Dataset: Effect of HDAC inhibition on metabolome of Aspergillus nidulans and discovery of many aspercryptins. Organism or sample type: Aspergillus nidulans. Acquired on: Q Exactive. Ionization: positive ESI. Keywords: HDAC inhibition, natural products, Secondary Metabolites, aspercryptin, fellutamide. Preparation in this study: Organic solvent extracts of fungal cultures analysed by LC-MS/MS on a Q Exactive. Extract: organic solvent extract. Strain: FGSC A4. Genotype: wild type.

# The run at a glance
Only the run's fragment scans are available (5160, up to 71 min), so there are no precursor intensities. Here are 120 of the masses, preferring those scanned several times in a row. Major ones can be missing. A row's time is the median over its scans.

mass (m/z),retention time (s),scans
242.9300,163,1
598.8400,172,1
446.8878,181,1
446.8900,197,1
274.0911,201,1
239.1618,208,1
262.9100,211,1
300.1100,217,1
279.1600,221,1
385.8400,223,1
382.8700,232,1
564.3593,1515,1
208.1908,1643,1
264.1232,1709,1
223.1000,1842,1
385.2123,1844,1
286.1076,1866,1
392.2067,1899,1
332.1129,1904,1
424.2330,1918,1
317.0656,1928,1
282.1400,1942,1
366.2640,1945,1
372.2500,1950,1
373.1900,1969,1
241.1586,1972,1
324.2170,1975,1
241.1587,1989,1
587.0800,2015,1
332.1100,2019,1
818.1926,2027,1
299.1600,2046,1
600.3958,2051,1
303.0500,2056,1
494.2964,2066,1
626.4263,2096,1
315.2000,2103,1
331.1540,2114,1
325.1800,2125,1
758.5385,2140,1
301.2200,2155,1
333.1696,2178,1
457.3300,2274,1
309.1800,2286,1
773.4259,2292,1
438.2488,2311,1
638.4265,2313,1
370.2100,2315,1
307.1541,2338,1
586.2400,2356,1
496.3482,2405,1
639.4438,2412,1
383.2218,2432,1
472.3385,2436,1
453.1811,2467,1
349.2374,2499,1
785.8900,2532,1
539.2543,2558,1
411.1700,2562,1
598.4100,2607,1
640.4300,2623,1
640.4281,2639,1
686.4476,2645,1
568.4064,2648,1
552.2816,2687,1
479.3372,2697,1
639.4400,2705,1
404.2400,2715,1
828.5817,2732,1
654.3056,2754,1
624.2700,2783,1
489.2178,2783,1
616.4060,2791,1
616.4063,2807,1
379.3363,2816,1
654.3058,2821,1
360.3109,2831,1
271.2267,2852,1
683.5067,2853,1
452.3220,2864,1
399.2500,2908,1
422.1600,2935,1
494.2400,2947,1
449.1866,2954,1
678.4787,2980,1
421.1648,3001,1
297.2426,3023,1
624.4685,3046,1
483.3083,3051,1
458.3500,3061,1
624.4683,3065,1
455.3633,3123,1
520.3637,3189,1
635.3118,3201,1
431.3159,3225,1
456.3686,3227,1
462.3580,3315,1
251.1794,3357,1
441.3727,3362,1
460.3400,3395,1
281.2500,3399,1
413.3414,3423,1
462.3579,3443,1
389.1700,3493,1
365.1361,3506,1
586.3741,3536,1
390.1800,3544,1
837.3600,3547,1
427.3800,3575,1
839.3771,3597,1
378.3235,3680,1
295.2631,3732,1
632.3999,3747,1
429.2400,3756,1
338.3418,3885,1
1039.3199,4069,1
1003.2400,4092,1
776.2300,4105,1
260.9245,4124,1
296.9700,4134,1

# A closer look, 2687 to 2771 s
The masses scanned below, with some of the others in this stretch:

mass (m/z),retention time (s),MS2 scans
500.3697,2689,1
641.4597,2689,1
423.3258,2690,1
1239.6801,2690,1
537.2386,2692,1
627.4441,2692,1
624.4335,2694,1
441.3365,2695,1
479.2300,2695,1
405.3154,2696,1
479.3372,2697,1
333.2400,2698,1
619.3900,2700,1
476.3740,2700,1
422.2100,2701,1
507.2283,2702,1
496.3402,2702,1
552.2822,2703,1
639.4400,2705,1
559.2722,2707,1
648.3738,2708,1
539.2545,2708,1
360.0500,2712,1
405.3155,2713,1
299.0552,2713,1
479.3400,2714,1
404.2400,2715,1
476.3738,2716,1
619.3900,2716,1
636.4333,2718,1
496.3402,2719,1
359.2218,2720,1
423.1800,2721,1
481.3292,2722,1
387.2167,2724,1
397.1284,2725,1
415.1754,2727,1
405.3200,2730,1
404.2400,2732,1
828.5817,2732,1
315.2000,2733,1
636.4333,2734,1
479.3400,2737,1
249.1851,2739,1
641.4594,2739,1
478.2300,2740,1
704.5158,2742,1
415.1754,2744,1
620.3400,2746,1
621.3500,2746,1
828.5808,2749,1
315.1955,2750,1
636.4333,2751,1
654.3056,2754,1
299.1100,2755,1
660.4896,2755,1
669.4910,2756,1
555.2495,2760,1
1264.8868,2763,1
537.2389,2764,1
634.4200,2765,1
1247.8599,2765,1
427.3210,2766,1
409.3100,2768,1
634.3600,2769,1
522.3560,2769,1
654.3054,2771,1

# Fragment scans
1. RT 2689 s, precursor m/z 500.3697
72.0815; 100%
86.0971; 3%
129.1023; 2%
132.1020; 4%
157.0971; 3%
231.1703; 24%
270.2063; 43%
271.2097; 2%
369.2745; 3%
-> Composition C26H50N3O6+; not identified further. Confidence 0.99.
Assigned peaks:
- 270.2063 C15H28NO3+
- 231.1703 C11H23N2O3+
- 132.1020 C6H14NO2+
- 72.0815 C4H10N+

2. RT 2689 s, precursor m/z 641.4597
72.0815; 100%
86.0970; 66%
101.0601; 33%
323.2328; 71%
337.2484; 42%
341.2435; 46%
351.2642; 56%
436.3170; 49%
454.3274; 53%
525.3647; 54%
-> [M+NH4]+ of C32H57N5O7; a weak lead is Chrysogeamide B, CCCCCCC(C)C1CC(=O)NCC(=O)NC(C(C)C)C(=O)NC(CC(C)C)C(=O)NC(C)C(=O)NC(C(C)C)C(=O)O1 or something close to it. Confidence 0.52. Class: Peptidomimetics.
Assigned peaks:
- 525.3647 C27H49N4O6+ loss of C5H12N2O
- 341.2435 C18H33N2O4+
- 101.0601 C5H9O2+
- 86.0970 C5H12N+
- 72.0815 C4H10N+

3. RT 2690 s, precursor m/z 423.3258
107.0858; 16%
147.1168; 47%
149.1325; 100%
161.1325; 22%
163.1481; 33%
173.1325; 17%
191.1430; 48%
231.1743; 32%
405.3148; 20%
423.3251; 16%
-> Composition C29H43O2+; not identified further. Confidence 0.99.
Assigned peaks:
- 423.3251 precursor
- 405.3148 C29H41O+ loss of H2O
- 231.1743 C16H23O+ loss of C13H20O
- 191.1430 C13H19O+
- 173.1325 C13H17+
- 163.1481 C12H19+
- 161.1325 C12H17+
- 149.1325 C11H17+
- 147.1168 C11H15+
- 107.0858 C8H11+

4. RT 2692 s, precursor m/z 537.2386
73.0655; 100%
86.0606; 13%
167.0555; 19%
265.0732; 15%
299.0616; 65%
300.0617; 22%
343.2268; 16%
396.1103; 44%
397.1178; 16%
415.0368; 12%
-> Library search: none. No confident formula. Fragments with one fitting formula: 86.0606 C4H8NO+, 73.0655 C4H9O+.

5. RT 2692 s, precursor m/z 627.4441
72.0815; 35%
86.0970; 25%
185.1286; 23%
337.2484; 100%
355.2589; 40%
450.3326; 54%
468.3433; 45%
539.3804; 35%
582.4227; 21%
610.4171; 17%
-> C31H59N6O7+; most likely C31H55N5O7 as [M+NH4]+. No structure assigned. Confidence 1.00. Class: Peptidomimetics.
Assigned peaks:
- 610.4171 C31H56N5O7+ loss of NH3
- 582.4227 C30H56N5O6+ loss of CH3NO
- 539.3804 C28H51N4O6+ loss of C3H8N2O
- 185.1286 C9H17N2O2+
- 86.0970 C5H12N+
- 72.0815 C4H10N+

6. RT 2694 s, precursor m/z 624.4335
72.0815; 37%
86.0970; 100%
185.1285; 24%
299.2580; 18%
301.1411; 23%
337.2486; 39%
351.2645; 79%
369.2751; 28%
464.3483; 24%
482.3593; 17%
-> [M+H]+ of C32H57N5O7; a weak lead is Chrysogeamide B, CCCCCCC(C)C1CC(=O)NCC(=O)NC(C(C)C)C(=O)NC(CC(C)C)C(=O)NC(C)C(=O)NC(C(C)C)C(=O)O1 or something close to it. Confidence 0.50. Class: Peptidomimetics.
Assigned peaks:
- 482.3593 C26H48N3O5+ loss of C6H10N2O2
- 464.3483 C26H46N3O4+ loss of C6H12N2O3
- 369.2751 C20H37N2O4+
- 351.2645 C20H35N2O3+
- 301.1411 C13H21N2O6+
- 299.2580 C18H35O3+
- 185.1285 C9H17N2O2+
- 86.0970 C5H12N+
- 72.0815 C4H10N+

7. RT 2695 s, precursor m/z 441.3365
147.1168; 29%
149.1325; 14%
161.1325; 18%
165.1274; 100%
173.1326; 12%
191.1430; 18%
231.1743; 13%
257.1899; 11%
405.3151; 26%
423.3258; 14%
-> Composition C29H45O3+; not identified further. Confidence 0.99.
Assigned peaks:
- 423.3258 C29H43O2+ loss of H2O
- 405.3151 C29H41O+ loss of 2 H2O
- 257.1899 C18H25O+ loss of C11H20O2
- 231.1743 C16H23O+
- 191.1430 C13H19O+
- 173.1326 C13H17+
- 165.1274 C11H17O+
- 161.1325 C12H17+
- 149.1325 C11H17+
- 147.1168 C11H15+

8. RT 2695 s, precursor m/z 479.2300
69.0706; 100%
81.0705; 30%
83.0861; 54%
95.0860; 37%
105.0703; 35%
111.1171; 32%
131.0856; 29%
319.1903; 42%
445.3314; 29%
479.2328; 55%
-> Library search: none. Formula candidates: C20H42NaO7P2+, score 0.11. Fragments with one fitting formula: 131.0856 C10H11+, 111.1171 C8H15+, 105.0703 C8H9+, 95.0860 C7H11+, 83.0861 C6H11+, 81.0705 C6H9+, 69.0706 C5H9+.

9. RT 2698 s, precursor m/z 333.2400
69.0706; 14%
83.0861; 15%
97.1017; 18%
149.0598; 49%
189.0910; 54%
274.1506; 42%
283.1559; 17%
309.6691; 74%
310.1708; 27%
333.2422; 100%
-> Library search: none. No confident formula. Fragments with one fitting formula: 97.1017 C7H13+, 83.0861 C6H11+, 69.0706 C5H9+.

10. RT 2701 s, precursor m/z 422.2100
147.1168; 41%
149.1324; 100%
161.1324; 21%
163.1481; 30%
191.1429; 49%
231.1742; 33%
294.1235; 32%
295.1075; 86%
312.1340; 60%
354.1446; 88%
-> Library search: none. No confident formula. Fragments with one fitting formula: 163.1481 C12H19+, 161.1324 C12H17+, 149.1324 C11H17+, 147.1168 C11H15+.

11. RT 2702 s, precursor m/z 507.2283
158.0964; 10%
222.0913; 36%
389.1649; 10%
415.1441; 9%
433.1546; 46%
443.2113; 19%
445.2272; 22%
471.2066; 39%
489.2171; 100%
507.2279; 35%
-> C32H31N2O4+; most likely C32H30N2O4 as [M+H]+. No structure assigned. Confidence 0.82.
Assigned peaks:
- 507.2279 precursor
- 489.2171 C32H29N2O3+ loss of H2O
- 471.2066 C32H27N2O2+ loss of 2 H2O
- 445.2272 C31H29N2O+ loss of CH2O3
- 433.1546 C28H21N2O3+ loss of C4H10O
- 389.1649 C27H21N2O+ loss of C5H10O3
- 222.0913 C15H12NO+
- 158.0964 C11H12N+

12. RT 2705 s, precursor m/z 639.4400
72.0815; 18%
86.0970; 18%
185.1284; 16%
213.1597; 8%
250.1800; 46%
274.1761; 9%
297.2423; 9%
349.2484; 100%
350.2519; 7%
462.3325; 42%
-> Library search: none. Formula candidates: C35H63N2O6S+, score 0.08. Fragments with one fitting formula: 86.0970 C5H12N+, 72.0815 C4H10N+.

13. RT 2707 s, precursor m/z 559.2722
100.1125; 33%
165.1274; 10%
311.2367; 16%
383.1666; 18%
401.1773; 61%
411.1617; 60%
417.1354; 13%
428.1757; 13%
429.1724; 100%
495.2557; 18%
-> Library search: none. No confident formula. Losses from the precursor: CH2O2 + H2O to 495.2557. Fragments with one fitting formula: 100.1125 C6H14N+.

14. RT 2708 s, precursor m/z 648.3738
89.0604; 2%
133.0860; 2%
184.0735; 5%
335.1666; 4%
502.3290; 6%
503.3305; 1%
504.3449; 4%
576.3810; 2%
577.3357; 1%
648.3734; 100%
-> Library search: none. No confident formula. Fragments with one fitting formula: 89.0604 C4H9O2+.

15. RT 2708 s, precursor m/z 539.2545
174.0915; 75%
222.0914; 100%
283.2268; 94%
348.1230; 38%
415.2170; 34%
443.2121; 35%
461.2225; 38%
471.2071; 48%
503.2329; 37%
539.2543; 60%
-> C33H35N2O5+; most likely C33H34N2O5 as [M+H]+. No structure assigned. Confidence 0.91.
Assigned peaks:
- 539.2543 precursor
- 503.2329 C33H31N2O3+ loss of 2 H2O
- 471.2071 C32H27N2O2+
- 461.2225 C31H29N2O2+ loss of C2H6O3
- 443.2121 C31H27N2O+
- 415.2170 C30H27N2+ loss of C3H8O5
- 348.1230 C21H18NO4+ loss of C12H17NO
- 222.0914 C15H12NO+
- 174.0915 C11H12NO+

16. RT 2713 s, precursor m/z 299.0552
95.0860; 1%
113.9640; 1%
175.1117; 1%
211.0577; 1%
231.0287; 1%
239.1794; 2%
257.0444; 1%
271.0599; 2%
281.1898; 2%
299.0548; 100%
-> Ion formula probably C16H11O6+.

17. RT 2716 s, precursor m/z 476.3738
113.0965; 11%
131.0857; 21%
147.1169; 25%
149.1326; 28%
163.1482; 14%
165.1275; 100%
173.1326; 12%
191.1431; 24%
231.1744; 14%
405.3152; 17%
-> Composition C29H50NO4+; not identified further. Confidence 0.99.
Assigned peaks:
- 405.3152 C29H41O+
- 231.1744 C16H23O+
- 191.1431 C13H19O+
- 173.1326 C13H17+
- 165.1275 C11H17O+
- 163.1482 C12H19+
- 149.1326 C11H17+
- 147.1169 C11H15+
- 131.0857 C10H11+
- 113.0965 C7H13O+

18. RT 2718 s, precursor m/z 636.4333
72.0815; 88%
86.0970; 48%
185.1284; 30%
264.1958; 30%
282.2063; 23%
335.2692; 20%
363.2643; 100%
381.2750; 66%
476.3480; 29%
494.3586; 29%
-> C33H58N5O7+; most likely C33H57N5O7 as [M+H]+. No structure assigned. Confidence 0.98. Class: Peptidomimetics.
Assigned peaks:
- 494.3586 C27H48N3O5+ loss of C6H10N2O2
- 476.3480 C27H46N3O4+ loss of C6H12N2O3
- 381.2750 C21H37N2O4+
- 363.2643 C21H35N2O3+
- 282.2063 C16H28NO3+
- 264.1958 C16H26NO2+
- 185.1284 C9H17N2O2+
- 86.0970 C5H12N+
- 72.0815 C4H10N+

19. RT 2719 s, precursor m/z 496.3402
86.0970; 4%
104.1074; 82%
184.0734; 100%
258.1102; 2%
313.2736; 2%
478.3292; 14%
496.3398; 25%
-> Level 3: LPC 16:0 | C24H50NO7P | [M+H]+.
Assigned peaks:
- 496.3398 precursor
- 478.3292 C24H49NO6P+ loss of H2O
- 184.0734 C5H15NO4P+
- 104.1074 C5H14NO+
- 86.0970 C5H12N+

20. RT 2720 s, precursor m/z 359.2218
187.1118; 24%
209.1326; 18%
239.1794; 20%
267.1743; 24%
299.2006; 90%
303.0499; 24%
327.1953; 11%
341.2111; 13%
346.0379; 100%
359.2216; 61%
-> Composition C22H31O4+; not identified further. Confidence 1.00.
Assigned peaks:
- 359.2216 precursor
- 341.2111 C22H29O3+ loss of H2O
- 327.1953 C21H27O3+ loss of CH4O
- 299.2006 C20H27O2+ loss of C2H4O2
- 267.1743 C19H23O+ loss of C3H8O3
- 239.1794 C18H23+ loss of C4H8O4
- 209.1326 C16H17+ loss of C6H14O4
- 187.1118 C13H15O+ loss of C9H16O3

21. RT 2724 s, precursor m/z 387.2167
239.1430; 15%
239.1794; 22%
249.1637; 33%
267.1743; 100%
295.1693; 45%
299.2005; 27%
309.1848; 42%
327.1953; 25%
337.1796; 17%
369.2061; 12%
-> Composition C23H31O5+; not identified further. Confidence 1.00.
Assigned peaks:
- 369.2061 C23H29O4+ loss of H2O
- 337.1796 C22H25O3+
- 327.1953 C21H27O3+ loss of C2H4O2
- 309.1848 C21H25O2+ loss of C2H6O3
- 299.2005 C20H27O2+ loss of C3H4O3
- 295.1693 C20H23O2+ loss of C3H8O3
- 267.1743 C19H23O+ loss of C4H8O4
- 249.1637 C19H21+ loss of C4H10O5
- 239.1794 C18H23+ loss of C5H8O5
- 239.1430 C17H19O+ loss of C6H12O4

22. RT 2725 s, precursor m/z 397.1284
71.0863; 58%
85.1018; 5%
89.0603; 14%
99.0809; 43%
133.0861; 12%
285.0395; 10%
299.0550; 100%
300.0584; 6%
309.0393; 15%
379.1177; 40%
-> Ion formula probably C22H21O7+. Confidence 0.81.
Assigned peaks:
- 379.1177 C22H19O6+ loss of H2O
- 309.0393 C17H9O6+ loss of C5H12O
- 299.0550 C16H11O6+ loss of C6H10O
- 285.0395 C15H9O6+ loss of C7H12O
- 133.0861 C6H13O3+
- 99.0809 C6H11O+
- 89.0603 C4H9O2+
- 85.1018 C6H13+
- 71.0863 C5H11+

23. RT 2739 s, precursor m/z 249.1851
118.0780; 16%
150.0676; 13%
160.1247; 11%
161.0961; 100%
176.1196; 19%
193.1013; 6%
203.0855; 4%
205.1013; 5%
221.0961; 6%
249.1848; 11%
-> C16H25O2+; most likely C16H24O2 as [M+H]+. No structure assigned. Confidence 0.75.
Assigned peaks:
- 249.1848 precursor
- 176.1196 C12H16O+•
- 161.0961 C11H13O+ loss of C5H12O
- 160.1247 C12H16+•
- 150.0676 C9H10O2+•
- 118.0780 C9H10+•

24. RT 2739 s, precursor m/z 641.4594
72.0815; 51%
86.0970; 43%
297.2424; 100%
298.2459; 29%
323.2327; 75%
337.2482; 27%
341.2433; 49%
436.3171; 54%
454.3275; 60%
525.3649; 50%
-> [M+NH4]+ of C32H57N5O7; a weak lead is Chrysogeamide B, CCCCCCC(C)C1CC(=O)NCC(=O)NC(C(C)C)C(=O)NC(CC(C)C)C(=O)NC(C)C(=O)NC(C(C)C)C(=O)O1 or something close to it. Confidence 0.52. Class: Peptidomimetics.
Assigned peaks:
- 525.3649 C27H49N4O6+ loss of C5H12N2O
- 297.2424 C18H33O3+
- 86.0970 C5H12N+
- 72.0815 C4H10N+

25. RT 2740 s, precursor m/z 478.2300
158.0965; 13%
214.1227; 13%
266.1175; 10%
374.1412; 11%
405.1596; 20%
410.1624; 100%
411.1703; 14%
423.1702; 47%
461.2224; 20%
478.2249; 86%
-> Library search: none. No confident formula. Fragments with one fitting formula: 158.0965 C11H12N+.

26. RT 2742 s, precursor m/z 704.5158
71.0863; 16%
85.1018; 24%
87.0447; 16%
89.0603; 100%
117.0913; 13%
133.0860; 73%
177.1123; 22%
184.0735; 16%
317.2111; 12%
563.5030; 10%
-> Composition C34H74NO13+; not identified further. Confidence 0.99. Class: Organooxygen compounds.
Assigned peaks:
- 317.2111 C20H29O3+
- 177.1123 C8H17O4+
- 133.0860 C6H13O3+
- 117.0913 C6H13O2+
- 89.0603 C4H9O2+
- 87.0447 C4H7O2+
- 85.1018 C6H13+
- 71.0863 C5H11+

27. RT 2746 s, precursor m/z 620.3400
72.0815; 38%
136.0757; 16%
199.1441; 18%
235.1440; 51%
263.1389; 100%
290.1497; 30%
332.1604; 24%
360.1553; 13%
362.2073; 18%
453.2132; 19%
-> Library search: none. No confident formula. Fragments with one fitting formula: 72.0815 C4H10N+.

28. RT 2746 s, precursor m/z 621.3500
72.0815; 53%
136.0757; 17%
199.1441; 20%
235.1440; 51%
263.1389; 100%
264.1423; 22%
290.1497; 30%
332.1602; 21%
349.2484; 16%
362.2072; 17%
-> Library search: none. No confident formula. Fragments with one fitting formula: 72.0815 C4H10N+.

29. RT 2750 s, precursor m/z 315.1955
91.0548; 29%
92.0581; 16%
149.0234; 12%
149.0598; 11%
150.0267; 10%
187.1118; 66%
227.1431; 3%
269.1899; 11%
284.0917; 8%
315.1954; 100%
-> Composition C20H27O3+; not identified further. Confidence 1.00. Class: Prenol lipids.
Assigned peaks:
- 315.1954 precursor
- 269.1899 C19H25O+ loss of CH2O2
- 227.1431 C16H19O+ loss of C4H8O2
- 187.1118 C13H15O+ loss of C7H12O2
- 149.0598 C9H9O2+ loss of C11H18O
- 149.0234 C8H5O3+ loss of C12H22
- 91.0548 C7H7+

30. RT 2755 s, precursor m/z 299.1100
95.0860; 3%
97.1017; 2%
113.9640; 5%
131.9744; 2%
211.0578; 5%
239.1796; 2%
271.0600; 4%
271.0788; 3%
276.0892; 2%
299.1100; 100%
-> Ion formula probably C12H20NaO7+. Another ion of the same compound would help confirm this.

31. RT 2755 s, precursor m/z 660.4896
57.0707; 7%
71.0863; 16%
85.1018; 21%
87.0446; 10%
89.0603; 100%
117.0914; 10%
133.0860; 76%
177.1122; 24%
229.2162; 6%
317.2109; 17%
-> [M+NH4]+ of C32H66O12; a weak lead is CCCCCCCCCCOCCOCCOCCOCCOCCOCCOCCOCCOCCOCCOCCO or something close to it. Confidence 0.59. Class: Organooxygen compounds.
Assigned peaks:
- 317.2109 C20H29O3+
- 229.2162 C14H29O2+
- 177.1122 C8H17O4+
- 133.0860 C6H13O3+
- 117.0914 C6H13O2+
- 89.0603 C4H9O2+
- 87.0446 C4H7O2+
- 85.1018 C6H13+
- 71.0863 C5H11+
- 57.0707 C4H9+

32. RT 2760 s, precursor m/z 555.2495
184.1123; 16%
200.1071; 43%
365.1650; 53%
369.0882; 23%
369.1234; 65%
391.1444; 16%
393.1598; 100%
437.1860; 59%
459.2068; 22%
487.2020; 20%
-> Ion formula probably C33H35N2O6+. Confidence 0.58.
Assigned peaks:
- 487.2020 C32H27N2O3+
- 459.2068 C31H27N2O2+
- 437.1860 C28H25N2O3+ loss of C5H10O3
- 393.1598 C26H21N2O2+ loss of C7H14O4
- 391.1444 C26H19N2O2+ loss of C7H16O4
- 369.1234 C23H17N2O3+ loss of C10H18O3
- 369.0882 C22H13N2O4+ loss of C11H22O2
- 365.1650 C25H21N2O+ loss of C8H14O5
- 200.1071 C13H14NO+
- 184.1123 C13H14N+
Ranked candidates for C33H34N2O6 [M+H]+:
- COCc1cc(-c2ccccc2)c2c(C)c1C(C(=O)CC(=O)OC(C)(C)C)OCCc1cccc(c1)-c1noc-2n1 (0.29)
- other (0.71)

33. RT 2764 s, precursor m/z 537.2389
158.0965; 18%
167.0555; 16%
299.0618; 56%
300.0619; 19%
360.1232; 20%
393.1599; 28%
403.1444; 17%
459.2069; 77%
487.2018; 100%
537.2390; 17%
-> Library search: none. No confident formula. Fragments with one fitting formula: 158.0965 C11H12N+.

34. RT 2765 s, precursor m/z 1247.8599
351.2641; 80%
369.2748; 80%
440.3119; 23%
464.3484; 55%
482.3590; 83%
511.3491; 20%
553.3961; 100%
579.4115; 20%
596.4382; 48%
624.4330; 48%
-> Composition C64H115N10O14+; not identified further. Confidence 0.99. Class: Peptidomimetics.
Ranked candidates for C32H57N5O7 [2M+H]+:
- emericellamide F, CCCCCCCCC(C)C1CC(=O)NCC(=O)NC(C(C)C)C(=O)NC(CC(C)C)C(=O)NC(C)C(=O)NC(C)C(=O)O1 (0.14)
- emericellamide E, CCCCCCCCCC1OC(=O)C(C)NC(=O)C(C)NC(=O)C(CC(C)C)NC(=O)C(C(C)C)NC(=O)CNC(=O)C1C (0.03)
- other (0.83)

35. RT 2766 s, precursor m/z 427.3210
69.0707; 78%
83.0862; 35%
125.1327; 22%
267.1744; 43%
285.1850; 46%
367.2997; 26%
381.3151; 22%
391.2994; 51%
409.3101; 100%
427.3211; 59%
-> Composition C28H43O3+; not identified further. Confidence 0.99.
Assigned peaks:
- 427.3211 precursor
- 409.3101 C28H41O2+ loss of H2O
- 391.2994 C28H39O+ loss of 2 H2O
- 381.3151 C27H41O+ loss of CH2O2
- 367.2997 C26H39O+ loss of C2H4O2
- 285.1850 C19H25O2+ loss of C9H18O
- 267.1744 C19H23O+ loss of C9H20O2
- 125.1327 C9H17+
- 83.0862 C6H11+
- 69.0707 C5H9+

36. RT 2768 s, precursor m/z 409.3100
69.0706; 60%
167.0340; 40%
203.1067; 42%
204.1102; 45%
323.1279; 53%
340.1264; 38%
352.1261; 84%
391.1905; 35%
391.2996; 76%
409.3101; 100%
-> Composition C28H41O2+; not identified further. Another ion of the same compound would help confirm this. Much of the strong signal is not assigned to this ion.

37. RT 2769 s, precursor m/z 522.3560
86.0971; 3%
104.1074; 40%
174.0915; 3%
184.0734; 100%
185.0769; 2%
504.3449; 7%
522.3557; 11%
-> [M+H]+ of LPC 18:1, C26H52NO7P (rule-based lipid annotation).
Assigned peaks:
- 522.3557 precursor
- 504.3449 C26H51NO6P+ loss of H2O
- 184.0734 C5H15NO4P+
- 104.1074 C5H14NO+

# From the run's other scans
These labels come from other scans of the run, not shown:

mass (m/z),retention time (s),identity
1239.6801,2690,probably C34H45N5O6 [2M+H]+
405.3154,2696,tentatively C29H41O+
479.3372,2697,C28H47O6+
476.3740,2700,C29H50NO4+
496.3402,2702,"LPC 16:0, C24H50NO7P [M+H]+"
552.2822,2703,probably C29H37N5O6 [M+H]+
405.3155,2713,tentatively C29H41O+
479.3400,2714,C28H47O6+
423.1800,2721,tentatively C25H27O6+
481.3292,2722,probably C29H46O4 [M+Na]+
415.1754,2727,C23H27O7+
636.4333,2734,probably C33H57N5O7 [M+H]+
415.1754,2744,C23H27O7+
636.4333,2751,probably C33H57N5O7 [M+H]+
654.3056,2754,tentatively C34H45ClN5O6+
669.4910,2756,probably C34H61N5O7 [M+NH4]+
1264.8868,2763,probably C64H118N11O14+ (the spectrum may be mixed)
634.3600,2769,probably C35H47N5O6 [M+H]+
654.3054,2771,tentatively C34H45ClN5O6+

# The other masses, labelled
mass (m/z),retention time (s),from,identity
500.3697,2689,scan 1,C26H50N3O6+
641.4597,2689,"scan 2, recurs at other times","tentatively Chrysogeamide B or an isomer, C32H57N5O7 [M+NH4]+ (perhaps background, or a peak's tail)"
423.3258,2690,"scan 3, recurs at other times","C29H43O2+ (perhaps background, or a peak's tail)"
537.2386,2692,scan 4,unlabelled
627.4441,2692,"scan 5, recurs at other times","probably C31H55N5O7 [M+NH4]+ (perhaps background, or a peak's tail)"
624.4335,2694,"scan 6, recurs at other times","tentatively Chrysogeamide B or an isomer, C32H57N5O7 [M+H]+ (perhaps background, or a peak's tail)"
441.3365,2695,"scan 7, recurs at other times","C29H45O3+ (perhaps background, or a peak's tail)"
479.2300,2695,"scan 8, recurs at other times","unlabelled (perhaps background, or a peak's tail)"
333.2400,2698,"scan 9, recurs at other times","unlabelled (perhaps background, or a peak's tail)"
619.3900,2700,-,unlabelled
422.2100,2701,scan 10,unlabelled
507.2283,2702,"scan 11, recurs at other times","probably C32H30N2O4 [M+H]+ (perhaps background, or a peak's tail)"
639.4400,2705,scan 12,unlabelled
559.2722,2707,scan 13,unlabelled
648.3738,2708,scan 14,unlabelled
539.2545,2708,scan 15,probably C33H34N2O5 [M+H]+
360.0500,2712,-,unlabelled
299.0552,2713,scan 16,tentatively C16H11O6+
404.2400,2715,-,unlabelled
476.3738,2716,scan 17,C29H50NO4+
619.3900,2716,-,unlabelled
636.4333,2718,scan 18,probably C33H57N5O7 [M+H]+
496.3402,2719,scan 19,"LPC 16:0, C24H50NO7P [M+H]+"
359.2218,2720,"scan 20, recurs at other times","C22H31O4+ (perhaps background, or a peak's tail)"
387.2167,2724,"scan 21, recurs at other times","C23H31O5+ (perhaps background, or a peak's tail)"
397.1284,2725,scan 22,tentatively C22H21O7+
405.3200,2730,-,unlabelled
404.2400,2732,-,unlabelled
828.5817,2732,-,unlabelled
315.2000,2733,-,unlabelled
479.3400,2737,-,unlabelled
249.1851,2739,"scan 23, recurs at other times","probably C16H24O2 [M+H]+ (perhaps background, or a peak's tail)"
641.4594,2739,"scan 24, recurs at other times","tentatively Chrysogeamide B or an isomer, C32H57N5O7 [M+NH4]+ (perhaps background, or a peak's tail)"
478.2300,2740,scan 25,unlabelled
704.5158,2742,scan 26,C34H74NO13+
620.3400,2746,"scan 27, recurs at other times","unlabelled (perhaps background, or a peak's tail)"
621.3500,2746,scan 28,unlabelled
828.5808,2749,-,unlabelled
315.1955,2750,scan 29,C20H27O3+
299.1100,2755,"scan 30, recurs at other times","tentatively C12H20NaO7+ (perhaps background, or a peak's tail)"
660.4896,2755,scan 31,"tentatively CCCCCCCCCCOCCOCCOCCOCCOCCOCCOCCOCCOCCOCCOCCO or an isomer, C32H66O12 [M+NH4]+, usually a lab contaminant"
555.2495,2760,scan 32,tentatively C33H35N2O6+
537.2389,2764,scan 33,unlabelled
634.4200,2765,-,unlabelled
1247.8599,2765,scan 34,C64H115N10O14+
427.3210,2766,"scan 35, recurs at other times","C28H43O3+ (perhaps background, or a peak's tail)"
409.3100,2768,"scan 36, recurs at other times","probably C28H41O2+ (the spectrum may be mixed) (perhaps background, or a peak's tail)"
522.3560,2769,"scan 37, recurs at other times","LPC 18:1, C26H52NO7P [M+H]+ (perhaps background, or a peak's tail)"